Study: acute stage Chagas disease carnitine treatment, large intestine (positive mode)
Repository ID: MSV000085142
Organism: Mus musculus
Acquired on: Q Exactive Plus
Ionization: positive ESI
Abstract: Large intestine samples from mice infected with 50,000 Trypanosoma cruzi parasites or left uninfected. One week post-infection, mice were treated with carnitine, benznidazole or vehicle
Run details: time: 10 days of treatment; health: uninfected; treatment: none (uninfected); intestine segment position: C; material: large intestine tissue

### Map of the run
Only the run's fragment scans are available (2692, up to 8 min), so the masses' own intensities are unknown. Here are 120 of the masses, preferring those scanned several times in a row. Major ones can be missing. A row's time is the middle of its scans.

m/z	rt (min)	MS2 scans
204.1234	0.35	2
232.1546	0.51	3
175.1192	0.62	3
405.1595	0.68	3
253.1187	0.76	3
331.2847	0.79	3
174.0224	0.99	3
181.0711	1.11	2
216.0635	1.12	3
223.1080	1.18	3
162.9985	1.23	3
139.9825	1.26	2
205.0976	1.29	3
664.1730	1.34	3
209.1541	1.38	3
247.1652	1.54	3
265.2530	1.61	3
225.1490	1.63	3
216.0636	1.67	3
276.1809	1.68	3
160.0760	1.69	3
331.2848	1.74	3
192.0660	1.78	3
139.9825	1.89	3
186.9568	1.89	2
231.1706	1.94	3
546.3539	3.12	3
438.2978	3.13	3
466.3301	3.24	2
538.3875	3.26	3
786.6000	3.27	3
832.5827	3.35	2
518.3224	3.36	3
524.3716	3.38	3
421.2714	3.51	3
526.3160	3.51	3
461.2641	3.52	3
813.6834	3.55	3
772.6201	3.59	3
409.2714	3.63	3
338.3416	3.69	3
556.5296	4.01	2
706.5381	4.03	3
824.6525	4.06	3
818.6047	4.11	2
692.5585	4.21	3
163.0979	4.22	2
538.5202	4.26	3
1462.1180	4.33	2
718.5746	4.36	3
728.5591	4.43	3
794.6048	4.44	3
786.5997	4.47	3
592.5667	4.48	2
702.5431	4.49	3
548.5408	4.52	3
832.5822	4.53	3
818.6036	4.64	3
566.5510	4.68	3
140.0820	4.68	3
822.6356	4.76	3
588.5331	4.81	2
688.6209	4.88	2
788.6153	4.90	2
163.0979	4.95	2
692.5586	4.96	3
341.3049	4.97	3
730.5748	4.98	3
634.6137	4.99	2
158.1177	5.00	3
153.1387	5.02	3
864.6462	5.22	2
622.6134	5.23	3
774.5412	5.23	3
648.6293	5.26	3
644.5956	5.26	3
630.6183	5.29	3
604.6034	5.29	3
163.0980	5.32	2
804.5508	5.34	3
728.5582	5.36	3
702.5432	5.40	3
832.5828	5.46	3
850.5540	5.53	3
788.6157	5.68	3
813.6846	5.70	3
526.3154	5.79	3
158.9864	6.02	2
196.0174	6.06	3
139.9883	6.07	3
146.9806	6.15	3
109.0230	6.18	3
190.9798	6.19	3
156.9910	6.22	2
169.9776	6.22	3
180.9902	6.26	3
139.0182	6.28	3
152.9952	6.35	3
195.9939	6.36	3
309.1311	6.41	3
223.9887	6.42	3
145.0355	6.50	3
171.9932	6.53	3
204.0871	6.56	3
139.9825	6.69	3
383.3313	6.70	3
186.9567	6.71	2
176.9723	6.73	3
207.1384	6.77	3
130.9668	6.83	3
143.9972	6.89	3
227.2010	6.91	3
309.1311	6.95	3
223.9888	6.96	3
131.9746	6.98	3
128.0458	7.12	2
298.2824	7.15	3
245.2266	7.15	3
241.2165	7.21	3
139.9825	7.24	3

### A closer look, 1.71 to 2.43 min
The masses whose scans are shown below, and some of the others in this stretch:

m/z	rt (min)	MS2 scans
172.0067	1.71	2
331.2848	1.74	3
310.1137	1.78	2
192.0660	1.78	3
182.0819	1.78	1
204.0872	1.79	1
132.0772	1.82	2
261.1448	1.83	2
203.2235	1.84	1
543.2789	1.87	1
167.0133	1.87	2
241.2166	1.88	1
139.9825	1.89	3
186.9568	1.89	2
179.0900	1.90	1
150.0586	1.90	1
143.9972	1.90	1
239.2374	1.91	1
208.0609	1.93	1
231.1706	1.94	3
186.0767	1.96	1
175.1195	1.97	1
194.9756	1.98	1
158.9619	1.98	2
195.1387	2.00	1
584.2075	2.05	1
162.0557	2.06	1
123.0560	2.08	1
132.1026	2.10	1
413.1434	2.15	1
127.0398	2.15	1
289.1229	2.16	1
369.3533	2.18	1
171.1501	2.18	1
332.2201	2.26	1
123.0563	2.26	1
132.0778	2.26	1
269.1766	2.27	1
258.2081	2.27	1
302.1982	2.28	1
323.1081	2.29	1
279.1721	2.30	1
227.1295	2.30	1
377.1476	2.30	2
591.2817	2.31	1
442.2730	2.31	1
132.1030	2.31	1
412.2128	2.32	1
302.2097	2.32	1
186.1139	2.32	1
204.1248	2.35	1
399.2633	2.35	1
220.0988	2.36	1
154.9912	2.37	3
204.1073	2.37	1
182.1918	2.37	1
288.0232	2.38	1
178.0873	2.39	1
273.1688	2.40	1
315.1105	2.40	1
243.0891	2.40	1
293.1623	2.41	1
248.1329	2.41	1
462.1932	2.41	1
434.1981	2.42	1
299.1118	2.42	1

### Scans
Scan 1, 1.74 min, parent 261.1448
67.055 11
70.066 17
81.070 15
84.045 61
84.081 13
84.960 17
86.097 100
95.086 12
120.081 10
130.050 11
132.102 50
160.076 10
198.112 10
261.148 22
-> [M+H]+ of C11H20N2O5; a weak lead is gamma-Glutamylleucine, CC(C)CC(NC(=O)CCC(N)C(=O)O)C(=O)O or something close to it. Likely class: Carboxylic acids and derivatives.
Peak formulas, by exact mass: m/z 67.055 C5H7+ | m/z 70.066 C4H8N+ | m/z 81.070 C6H9+ | m/z 84.045 C4H6NO+ | m/z 84.081 C5H10N+ | m/z 86.097 C5H12N+ | m/z 95.086 C7H11+ | m/z 120.081 C8H10N+ | m/z 130.050 C5H8NO3+ | m/z 132.102 C6H14NO2+ | m/z 160.076 C10H10NO+ | m/z 198.112 C10H16NO3+ (loss of CH5NO2) | m/z 261.148 C11H21N2O5+ precursor

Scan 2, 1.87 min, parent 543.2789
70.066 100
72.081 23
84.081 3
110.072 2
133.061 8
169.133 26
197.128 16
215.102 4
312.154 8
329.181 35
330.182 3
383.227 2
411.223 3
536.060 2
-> C23H39N6O9+; most likely C23H38N6O9 as [M+H]+. No structure assigned. Likely class: Polypeptides.
Peak formulas, by exact mass: m/z 70.066 C4H8N+ | m/z 72.081 C4H10N+ | m/z 133.061 C4H9N2O3+ | m/z 169.133 C9H17N2O+
Ranked candidates for C23H38N6O9 [M+H]+: CC(C)C(N)C(=O)NC(CC(=O)O)C(=O)N1CCCC1C(=O)NC(C(=O)NC(CC(N)=O)C(=O)O)C(C)C (in silico): 20% | something else: 80%

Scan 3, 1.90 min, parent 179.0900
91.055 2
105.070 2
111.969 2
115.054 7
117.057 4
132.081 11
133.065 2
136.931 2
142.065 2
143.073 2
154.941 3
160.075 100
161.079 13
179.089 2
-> Likely 5-Hydroxytryptophol, OCCc1c[nH]c2ccc(O)cc12 (C10H11NO2, [M+H]+). The selected precursor is its M+1 isotope peak.

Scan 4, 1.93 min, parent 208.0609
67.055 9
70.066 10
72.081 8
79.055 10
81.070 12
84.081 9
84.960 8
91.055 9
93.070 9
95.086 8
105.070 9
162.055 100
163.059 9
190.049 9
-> C10H10NO4+; most likely C10H9NO4 as [M+H]+. No structure assigned.
Peak formulas, by exact mass: m/z 67.055 C5H7+ | m/z 79.055 C6H7+ | m/z 91.055 C7H7+ | m/z 93.070 C7H9+ | m/z 105.070 C8H9+ | m/z 162.055 C9H8NO2+ (loss of CH2O2)
Ranked candidates for C10H9NO4 [M+H]+: 2-(6-hydroxy-2-oxo-1,3-dihydroindol-3-yl)acetic acid, O=C(O)CC1C(=O)Nc2cc(O)ccc21: 23% | 2-(5-hydroxy-2-oxo-1,3-dihydroindol-3-yl)acetic acid, O=C(O)CC1C(=O)Nc2ccc(O)cc21 (in silico): 8% | something else: 69%

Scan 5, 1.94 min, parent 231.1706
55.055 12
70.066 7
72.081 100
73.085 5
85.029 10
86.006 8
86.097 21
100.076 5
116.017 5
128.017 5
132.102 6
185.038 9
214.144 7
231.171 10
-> C11H23N2O3+; most likely C11H22N2O3 as [M+H]+. No structure assigned.
Peak formulas, by exact mass: m/z 55.055 C4H7+ | m/z 70.066 C4H8N+ | m/z 72.081 C4H10N+ | m/z 85.029 C4H5O2+ | m/z 86.097 C5H12N+ | m/z 100.076 C5H10NO+ | m/z 132.102 C6H14NO2+ (loss of C5H9NO) | m/z 214.144 C11H20NO3+ (loss of NH3) | m/z 231.171 C11H23N2O3+ precursor

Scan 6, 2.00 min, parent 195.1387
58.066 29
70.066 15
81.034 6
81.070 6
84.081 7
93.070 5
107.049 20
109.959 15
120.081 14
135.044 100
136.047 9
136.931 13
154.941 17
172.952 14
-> Small ions: 120.081 C8H10N+, 107.049 C7H7O+, 93.070 C7H9+, 81.070 C6H9+, 81.034 C5H5O+, 58.066 C3H8N+. No confident formula. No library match.

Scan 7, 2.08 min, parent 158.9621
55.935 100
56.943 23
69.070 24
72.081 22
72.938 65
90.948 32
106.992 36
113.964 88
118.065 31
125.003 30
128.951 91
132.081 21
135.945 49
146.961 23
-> Likely salt cluster ion.

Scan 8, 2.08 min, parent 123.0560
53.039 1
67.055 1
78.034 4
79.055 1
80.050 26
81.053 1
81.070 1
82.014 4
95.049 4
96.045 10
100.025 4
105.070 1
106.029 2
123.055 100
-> [M+H]+ of C6H6N2O. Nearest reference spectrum Nicotinamide, NC(=O)c1cccnc1; the fit is partial, so an isomer is as likely. The isomer Isonicotinamide (NC(=O)c1ccncc1) fits about as well.
Peak formulas, by exact mass: m/z 53.039 C4H5+ (loss of C2H2N2O) | m/z 78.034 C5H4N+ (loss of CH3NO) | m/z 80.050 C5H6N+ (loss of HNCO) | m/z 96.045 C5H6NO+ (loss of HCN) | m/z 106.029 C6H4NO+ (loss of NH3) | m/z 123.055 C6H7N2O+ precursor

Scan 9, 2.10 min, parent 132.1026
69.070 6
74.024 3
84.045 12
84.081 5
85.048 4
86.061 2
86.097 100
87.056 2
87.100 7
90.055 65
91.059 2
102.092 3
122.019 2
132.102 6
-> [M+H]+ of C6H13NO2; a weak lead is Leucine, CC(C)CC(N)C(=O)O or something close to it.
Peak formulas, by exact mass: m/z 69.070 C5H9+ (loss of CH5NO2) | m/z 84.045 C4H6NO+ | m/z 84.081 C5H10N+ (loss of CH4O2) | m/z 86.097 C5H12N+ (loss of CH2O2) | m/z 90.055 C3H8NO2+ (loss of C3H6) | m/z 132.102 C6H14NO2+ precursor

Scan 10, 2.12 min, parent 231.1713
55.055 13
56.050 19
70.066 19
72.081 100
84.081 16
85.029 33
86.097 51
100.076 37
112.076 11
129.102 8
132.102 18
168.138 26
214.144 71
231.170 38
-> Tentative composition C11H23N2O3+.
Peak formulas, by exact mass: m/z 55.055 C4H7+ | m/z 56.050 C3H6N+ | m/z 70.066 C4H8N+ | m/z 72.081 C4H10N+ | m/z 84.081 C5H10N+ | m/z 85.029 C4H5O2+ | m/z 86.097 C5H12N+ | m/z 100.076 C5H10NO+ | m/z 112.076 C6H10NO+ | m/z 129.102 C6H13N2O+ | m/z 132.102 C6H14NO2+ (loss of C5H9NO) | m/z 168.138 C10H18NO+ (loss of CH5NO2) | m/z 214.144 C11H20NO3+ (loss of NH3) | m/z 231.170 C11H23N2O3+ precursor

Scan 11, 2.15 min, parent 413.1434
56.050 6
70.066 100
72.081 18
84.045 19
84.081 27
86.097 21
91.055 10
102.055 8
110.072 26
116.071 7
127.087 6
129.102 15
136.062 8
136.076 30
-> Small ions: 116.071 C5H10NO2+, 110.072 C5H8N3+, 102.055 C4H8NO2+, 91.055 C7H7+, 86.097 C5H12N+, 84.081 C5H10N+, 84.045 C4H6NO+, 72.081 C4H10N+, 70.066 C4H8N+, 56.050 C3H6N+. Often a marker: 110.072 (histidine immonium), 86.097 (leucine or isoleucine immonium), 84.081 (lysine or pipecolate immonium); isomers are possible. No confident formula. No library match.

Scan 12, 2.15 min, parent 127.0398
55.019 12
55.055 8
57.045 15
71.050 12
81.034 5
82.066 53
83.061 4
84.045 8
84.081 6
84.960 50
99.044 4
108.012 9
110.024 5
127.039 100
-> Small ions: 99.044 C5H7O2+, 81.034 C5H5O+, 71.050 C4H7O+, 57.045 C2H5N2+, 55.055 C4H7+, 55.019 C3H3O+. No confident formula. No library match.

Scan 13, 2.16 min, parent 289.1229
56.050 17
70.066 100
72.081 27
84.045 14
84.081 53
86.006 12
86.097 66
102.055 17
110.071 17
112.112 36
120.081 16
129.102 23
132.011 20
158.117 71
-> Small ions: 120.081 C8H10N+, 112.112 C7H14N+, 110.071 C5H8N3+, 102.055 C4H8NO2+, 86.097 C5H12N+, 84.081 C5H10N+, 84.045 C4H6NO+, 72.081 C4H10N+, 70.066 C4H8N+, 56.050 C3H6N+. Often a marker: 120.081 (phenylalanine immonium), 110.071 (histidine immonium), 86.097 (leucine or isoleucine immonium); isomers are possible. No confident formula. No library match.

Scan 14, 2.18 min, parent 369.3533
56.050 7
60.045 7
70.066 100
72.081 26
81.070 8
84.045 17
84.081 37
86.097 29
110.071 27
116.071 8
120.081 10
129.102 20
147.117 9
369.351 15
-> Small ions: 147.117 C11H15+, 120.081 C8H10N+, 116.071 C5H10NO2+, 110.071 C5H8N3+, 86.097 C5H12N+, 84.081 C5H10N+, 84.045 C4H6NO+, 81.070 C6H9+, 72.081 C4H10N+, 70.066 C4H8N+, 60.045 C2H6NO+, 56.050 C3H6N+. Often a marker: 110.071 (histidine immonium), 86.097 (leucine or isoleucine immonium), 84.081 (lysine or pipecolate immonium); isomers are possible. No confident formula. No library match.

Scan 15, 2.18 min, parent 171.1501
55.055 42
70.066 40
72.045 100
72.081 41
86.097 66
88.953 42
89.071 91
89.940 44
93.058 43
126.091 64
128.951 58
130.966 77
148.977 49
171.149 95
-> [M+H]+ of C9H18N2O; a weak lead is 3-Cyclohexyl-1,1-dimethylurea, CN(C)C(=O)NC1CCCCC1 or something close to it. A better scan would help confirm this.
Peak formulas, by exact mass: m/z 55.055 C4H7+ | m/z 70.066 C4H8N+ | m/z 72.045 C3H6NO+ (loss of C6H13N) | m/z 72.081 C4H10N+ (loss of C5H9NO) | m/z 86.097 C5H12N+ (loss of C4H7NO) | m/z 89.071 C3H9N2O+ (loss of C6H10) | m/z 93.058 C6H7N+• | m/z 126.091 C7H12NO+ (loss of C2H7N) | m/z 171.149 C9H19N2O+ precursor
Ranked candidates for C9H18N2O [M+H]+: 3-Cyclohexyl-1,1-dimethylurea, CN(C)C(=O)NC1CCCCC1: 41% | something else: 59%

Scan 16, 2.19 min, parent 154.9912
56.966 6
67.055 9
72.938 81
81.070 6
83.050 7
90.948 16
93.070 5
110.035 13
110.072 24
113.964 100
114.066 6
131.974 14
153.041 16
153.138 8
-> Likely iron adduct ion: FeC4H7N2O+.

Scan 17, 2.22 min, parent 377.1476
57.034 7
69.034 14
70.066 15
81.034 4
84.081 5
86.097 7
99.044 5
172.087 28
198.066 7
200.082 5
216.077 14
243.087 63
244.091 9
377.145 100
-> Formula C17H20N4O6, ion [M+H]+. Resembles Riboflavin (Cc1cc2nc3c(=O)[nH]c(=O)nc-3n(CC(O)C(O)C(O)CO)c2cc1C) but not peak for peak; possibly an isomer.
Peak formulas, by exact mass: m/z 57.034 C3H5O+ | m/z 69.034 C4H5O+ | m/z 81.034 C5H5O+ | m/z 99.044 C5H7O2+ | m/z 172.087 C10H10N3+ | m/z 198.066 C11H8N3O+ | m/z 200.082 C11H10N3O+ | m/z 216.077 C11H10N3O2+ | m/z 377.145 C17H21N4O6+ precursor

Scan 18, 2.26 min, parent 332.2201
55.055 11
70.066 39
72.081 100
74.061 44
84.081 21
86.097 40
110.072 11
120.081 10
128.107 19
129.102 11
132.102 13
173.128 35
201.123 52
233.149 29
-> C15H30N3O5+; most likely C15H29N3O5 as [M+H]+. No structure assigned.
Peak formulas, by exact mass: m/z 55.055 C4H7+ | m/z 70.066 C4H8N+ | m/z 72.081 C4H10N+ | m/z 74.061 C3H8NO+ | m/z 84.081 C5H10N+ | m/z 86.097 C5H12N+ | m/z 110.072 C5H8N3+ | m/z 120.081 C8H10N+ | m/z 128.107 C7H14NO+ | m/z 129.102 C6H13N2O+ | m/z 132.102 C6H14NO2+ | m/z 173.128 C8H17N2O2+ | m/z 201.123 C9H17N2O3+ | m/z 233.149 C10H21N2O4+ (loss of C5H9NO)
Ranked candidates for C15H29N3O5 [M+H]+: Val-Thr-Leu, CC(C)CC(NC(=O)C(NC(=O)C(N)C(C)C)C(C)O)C(=O)O: 13% | Val-Thr-Ile, CCC(C)C(NC(=O)C(NC(=O)C(N)C(C)C)C(C)O)C(=O)O: 5% | something else: 82%

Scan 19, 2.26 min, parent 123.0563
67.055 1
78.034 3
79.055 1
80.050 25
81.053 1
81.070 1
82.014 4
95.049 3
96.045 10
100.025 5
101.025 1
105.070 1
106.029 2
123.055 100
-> Mass differences fit HCN to 96.045, HNCO to 80.050, CH3NO to 78.034. Small ions: 96.045 C5H6NO+, 95.049 C6H7O+, 80.050 C5H6N+, 78.034 C5H4N+. No confident formula. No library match.

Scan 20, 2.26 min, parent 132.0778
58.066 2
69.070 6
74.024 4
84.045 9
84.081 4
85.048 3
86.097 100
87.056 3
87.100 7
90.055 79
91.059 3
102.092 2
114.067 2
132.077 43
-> Small ions: 90.055 C3H8NO2+, 84.045 C4H6NO+, 69.070 C5H9+. No confident formula. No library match.

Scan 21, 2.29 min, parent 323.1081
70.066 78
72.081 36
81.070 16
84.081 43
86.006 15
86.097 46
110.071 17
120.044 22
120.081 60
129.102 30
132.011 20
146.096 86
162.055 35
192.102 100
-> Small ions: 120.081 C8H10N+, 110.071 C5H8N3+, 86.097 C5H12N+, 84.081 C5H10N+, 81.070 C6H9+, 72.081 C4H10N+, 70.066 C4H8N+. Often a marker: 120.081 (phenylalanine immonium), 110.071 (histidine immonium), 86.097 (leucine or isoleucine immonium); isomers are possible. No confident formula. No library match.

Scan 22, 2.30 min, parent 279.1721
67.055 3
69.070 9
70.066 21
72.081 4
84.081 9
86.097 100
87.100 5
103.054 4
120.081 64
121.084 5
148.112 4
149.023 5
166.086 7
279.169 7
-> Neutral formula C15H22N2O3 ([M+H]+); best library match H-Leu-Phe-OH, SMILES CC(C)CC(N)C(=O)NC(Cc1ccccc1)C(=O)O. Isomers are not excluded.
Peak formulas, by exact mass: m/z 69.070 C5H9+ | m/z 70.066 C4H8N+ | m/z 72.081 C4H10N+ | m/z 84.081 C5H10N+ | m/z 86.097 C5H12N+ | m/z 120.081 C8H10N+ | m/z 149.023 C8H5O3+ | m/z 166.086 C9H12NO2+ | m/z 279.169 C15H23N2O3+ precursor

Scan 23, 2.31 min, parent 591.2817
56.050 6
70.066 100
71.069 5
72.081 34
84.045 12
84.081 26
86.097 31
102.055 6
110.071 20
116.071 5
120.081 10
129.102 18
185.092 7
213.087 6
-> Ion formula C27H39N6O9+; adduct and structure open.
Peak formulas, by exact mass: m/z 56.050 C3H6N+ | m/z 70.066 C4H8N+ | m/z 72.081 C4H10N+ | m/z 84.045 C4H6NO+ | m/z 84.081 C5H10N+ | m/z 86.097 C5H12N+ | m/z 102.055 C4H8NO2+ | m/z 110.071 C5H8N3+ | m/z 116.071 C5H10NO2+ | m/z 120.081 C8H10N+ | m/z 129.102 C6H13N2O+ | m/z 185.092 C8H13N2O3+ | m/z 213.087 C9H13N2O4+

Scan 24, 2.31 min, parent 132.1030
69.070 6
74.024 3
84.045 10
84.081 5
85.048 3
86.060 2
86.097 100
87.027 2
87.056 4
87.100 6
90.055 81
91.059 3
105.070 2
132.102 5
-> Mass differences fit C3H6 to 90.055, CH2O2 to 86.097. Small ions: 90.055 C3H8NO2+, 86.097 C5H12N+, 69.070 C5H9+. Often a marker: 86.097 (leucine or isoleucine immonium); isomers are possible. No confident formula. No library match.

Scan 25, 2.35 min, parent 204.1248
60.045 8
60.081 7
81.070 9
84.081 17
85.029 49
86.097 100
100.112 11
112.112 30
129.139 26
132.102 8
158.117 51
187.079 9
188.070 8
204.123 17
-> Ion formula C9H18NO4+; adduct and structure open.
Peak formulas, by exact mass: m/z 60.045 C2H6NO+ | m/z 60.081 C3H10N+ | m/z 81.070 C6H9+ | m/z 84.081 C5H10N+ | m/z 85.029 C4H5O2+ | m/z 86.097 C5H12N+ | m/z 100.112 C6H14N+ | m/z 112.112 C7H14N+ (loss of C2H4O4) | m/z 132.102 C6H14NO2+ (loss of C3H4O2) | m/z 158.117 C8H16NO2+ (loss of CH2O2) | m/z 204.123 C9H18NO4+ precursor

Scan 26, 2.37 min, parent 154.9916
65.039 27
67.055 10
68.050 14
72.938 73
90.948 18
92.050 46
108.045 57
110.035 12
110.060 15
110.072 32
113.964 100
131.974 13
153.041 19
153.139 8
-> No confident formula. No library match.

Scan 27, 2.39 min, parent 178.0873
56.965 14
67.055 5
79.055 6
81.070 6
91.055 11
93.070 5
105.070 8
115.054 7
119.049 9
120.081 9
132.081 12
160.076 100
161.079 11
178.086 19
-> Tentative composition C10H12NO2+. The call may need more than this one scan.
Peak formulas, by exact mass: m/z 67.055 C5H7+ | m/z 79.055 C6H7+ (loss of C4H5NO2) | m/z 81.070 C6H9+ (loss of C4H3NO2) | m/z 91.055 C7H7+ (loss of C3H5NO2) | m/z 93.070 C7H9+ (loss of C3H3NO2) | m/z 105.070 C8H9+ (loss of C2H3NO2) | m/z 115.054 C9H7+ (loss of CH5NO2) | m/z 119.049 C8H7O+ (loss of C2H5NO) | m/z 120.081 C8H10N+ (loss of C2H2O2) | m/z 132.081 C9H10N+ (loss of CH2O2) | m/z 160.076 C10H10NO+ (loss of H2O) | m/z 178.086 C10H12NO2+ precursor

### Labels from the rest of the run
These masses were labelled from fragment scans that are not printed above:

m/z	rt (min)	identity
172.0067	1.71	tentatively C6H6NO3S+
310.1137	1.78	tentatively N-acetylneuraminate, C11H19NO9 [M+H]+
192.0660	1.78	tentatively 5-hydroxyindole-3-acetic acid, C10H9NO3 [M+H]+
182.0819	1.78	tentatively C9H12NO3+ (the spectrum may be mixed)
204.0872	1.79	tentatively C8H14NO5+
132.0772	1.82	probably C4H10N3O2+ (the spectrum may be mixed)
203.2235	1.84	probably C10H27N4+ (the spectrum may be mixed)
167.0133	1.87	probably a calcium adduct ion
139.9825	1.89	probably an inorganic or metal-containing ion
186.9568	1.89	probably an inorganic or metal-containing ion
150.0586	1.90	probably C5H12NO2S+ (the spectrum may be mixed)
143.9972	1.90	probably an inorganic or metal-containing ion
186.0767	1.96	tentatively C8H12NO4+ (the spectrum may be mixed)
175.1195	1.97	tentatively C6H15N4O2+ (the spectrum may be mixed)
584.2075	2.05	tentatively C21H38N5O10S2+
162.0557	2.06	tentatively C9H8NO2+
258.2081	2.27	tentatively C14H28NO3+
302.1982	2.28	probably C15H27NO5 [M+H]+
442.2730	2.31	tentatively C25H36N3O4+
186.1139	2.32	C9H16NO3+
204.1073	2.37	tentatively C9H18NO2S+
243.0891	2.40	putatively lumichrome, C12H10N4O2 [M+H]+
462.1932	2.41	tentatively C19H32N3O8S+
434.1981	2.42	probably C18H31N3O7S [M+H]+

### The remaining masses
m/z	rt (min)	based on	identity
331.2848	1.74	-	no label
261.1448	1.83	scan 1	tentatively gamma-Glutamylleucine or an isomer, C11H20N2O5 [M+H]+
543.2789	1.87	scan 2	probably C23H38N6O9 [M+H]+
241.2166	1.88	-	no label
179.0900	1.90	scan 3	perhaps an isotope peak of C10H12NO2+
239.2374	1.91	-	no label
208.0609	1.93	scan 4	probably C10H9NO4 [M+H]+
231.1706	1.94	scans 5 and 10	probably C11H22N2O3 [M+H]+
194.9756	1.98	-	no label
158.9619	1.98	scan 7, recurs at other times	probably a salt cluster ion (perhaps background, or a peak's tail)
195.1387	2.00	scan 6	no label
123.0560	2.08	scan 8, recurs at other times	tentatively Nicotinamide or an isomer, C6H6N2O [M+H]+ (perhaps background, or a peak's tail)
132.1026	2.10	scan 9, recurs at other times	tentatively Leucine or an isomer, C6H13NO2 [M+H]+ (perhaps background, or a peak's tail)
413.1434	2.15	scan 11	no label
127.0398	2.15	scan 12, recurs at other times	no label (perhaps background, or a peak's tail)
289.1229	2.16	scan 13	no label
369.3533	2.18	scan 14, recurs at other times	no label (perhaps background, or a peak's tail)
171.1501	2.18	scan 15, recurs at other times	tentatively 3-Cyclohexyl-1,1-dimethylurea or an isomer, C9H18N2O [M+H]+ (perhaps background, or a peak's tail)
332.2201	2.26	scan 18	probably C15H29N3O5 [M+H]+
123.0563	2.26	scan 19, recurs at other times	no label (perhaps background, or a peak's tail)
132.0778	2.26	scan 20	no label
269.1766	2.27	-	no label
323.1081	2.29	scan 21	no label
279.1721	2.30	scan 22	putatively H-Leu-Phe-OH or an isomer, C15H22N2O3 [M+H]+
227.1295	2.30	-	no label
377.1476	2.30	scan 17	tentatively Riboflavin or an isomer, C17H20N4O6 [M+H]+
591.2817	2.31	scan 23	C27H39N6O9+
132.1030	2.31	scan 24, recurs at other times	no label (perhaps background, or a peak's tail)
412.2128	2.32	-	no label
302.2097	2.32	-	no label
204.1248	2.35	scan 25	C9H18NO4+
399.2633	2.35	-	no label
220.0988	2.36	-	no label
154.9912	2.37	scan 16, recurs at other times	probably an iron adduct ion (perhaps background, or a peak's tail)
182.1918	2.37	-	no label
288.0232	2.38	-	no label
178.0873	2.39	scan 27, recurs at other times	tentatively C10H12NO2+ (perhaps background, or a peak's tail)
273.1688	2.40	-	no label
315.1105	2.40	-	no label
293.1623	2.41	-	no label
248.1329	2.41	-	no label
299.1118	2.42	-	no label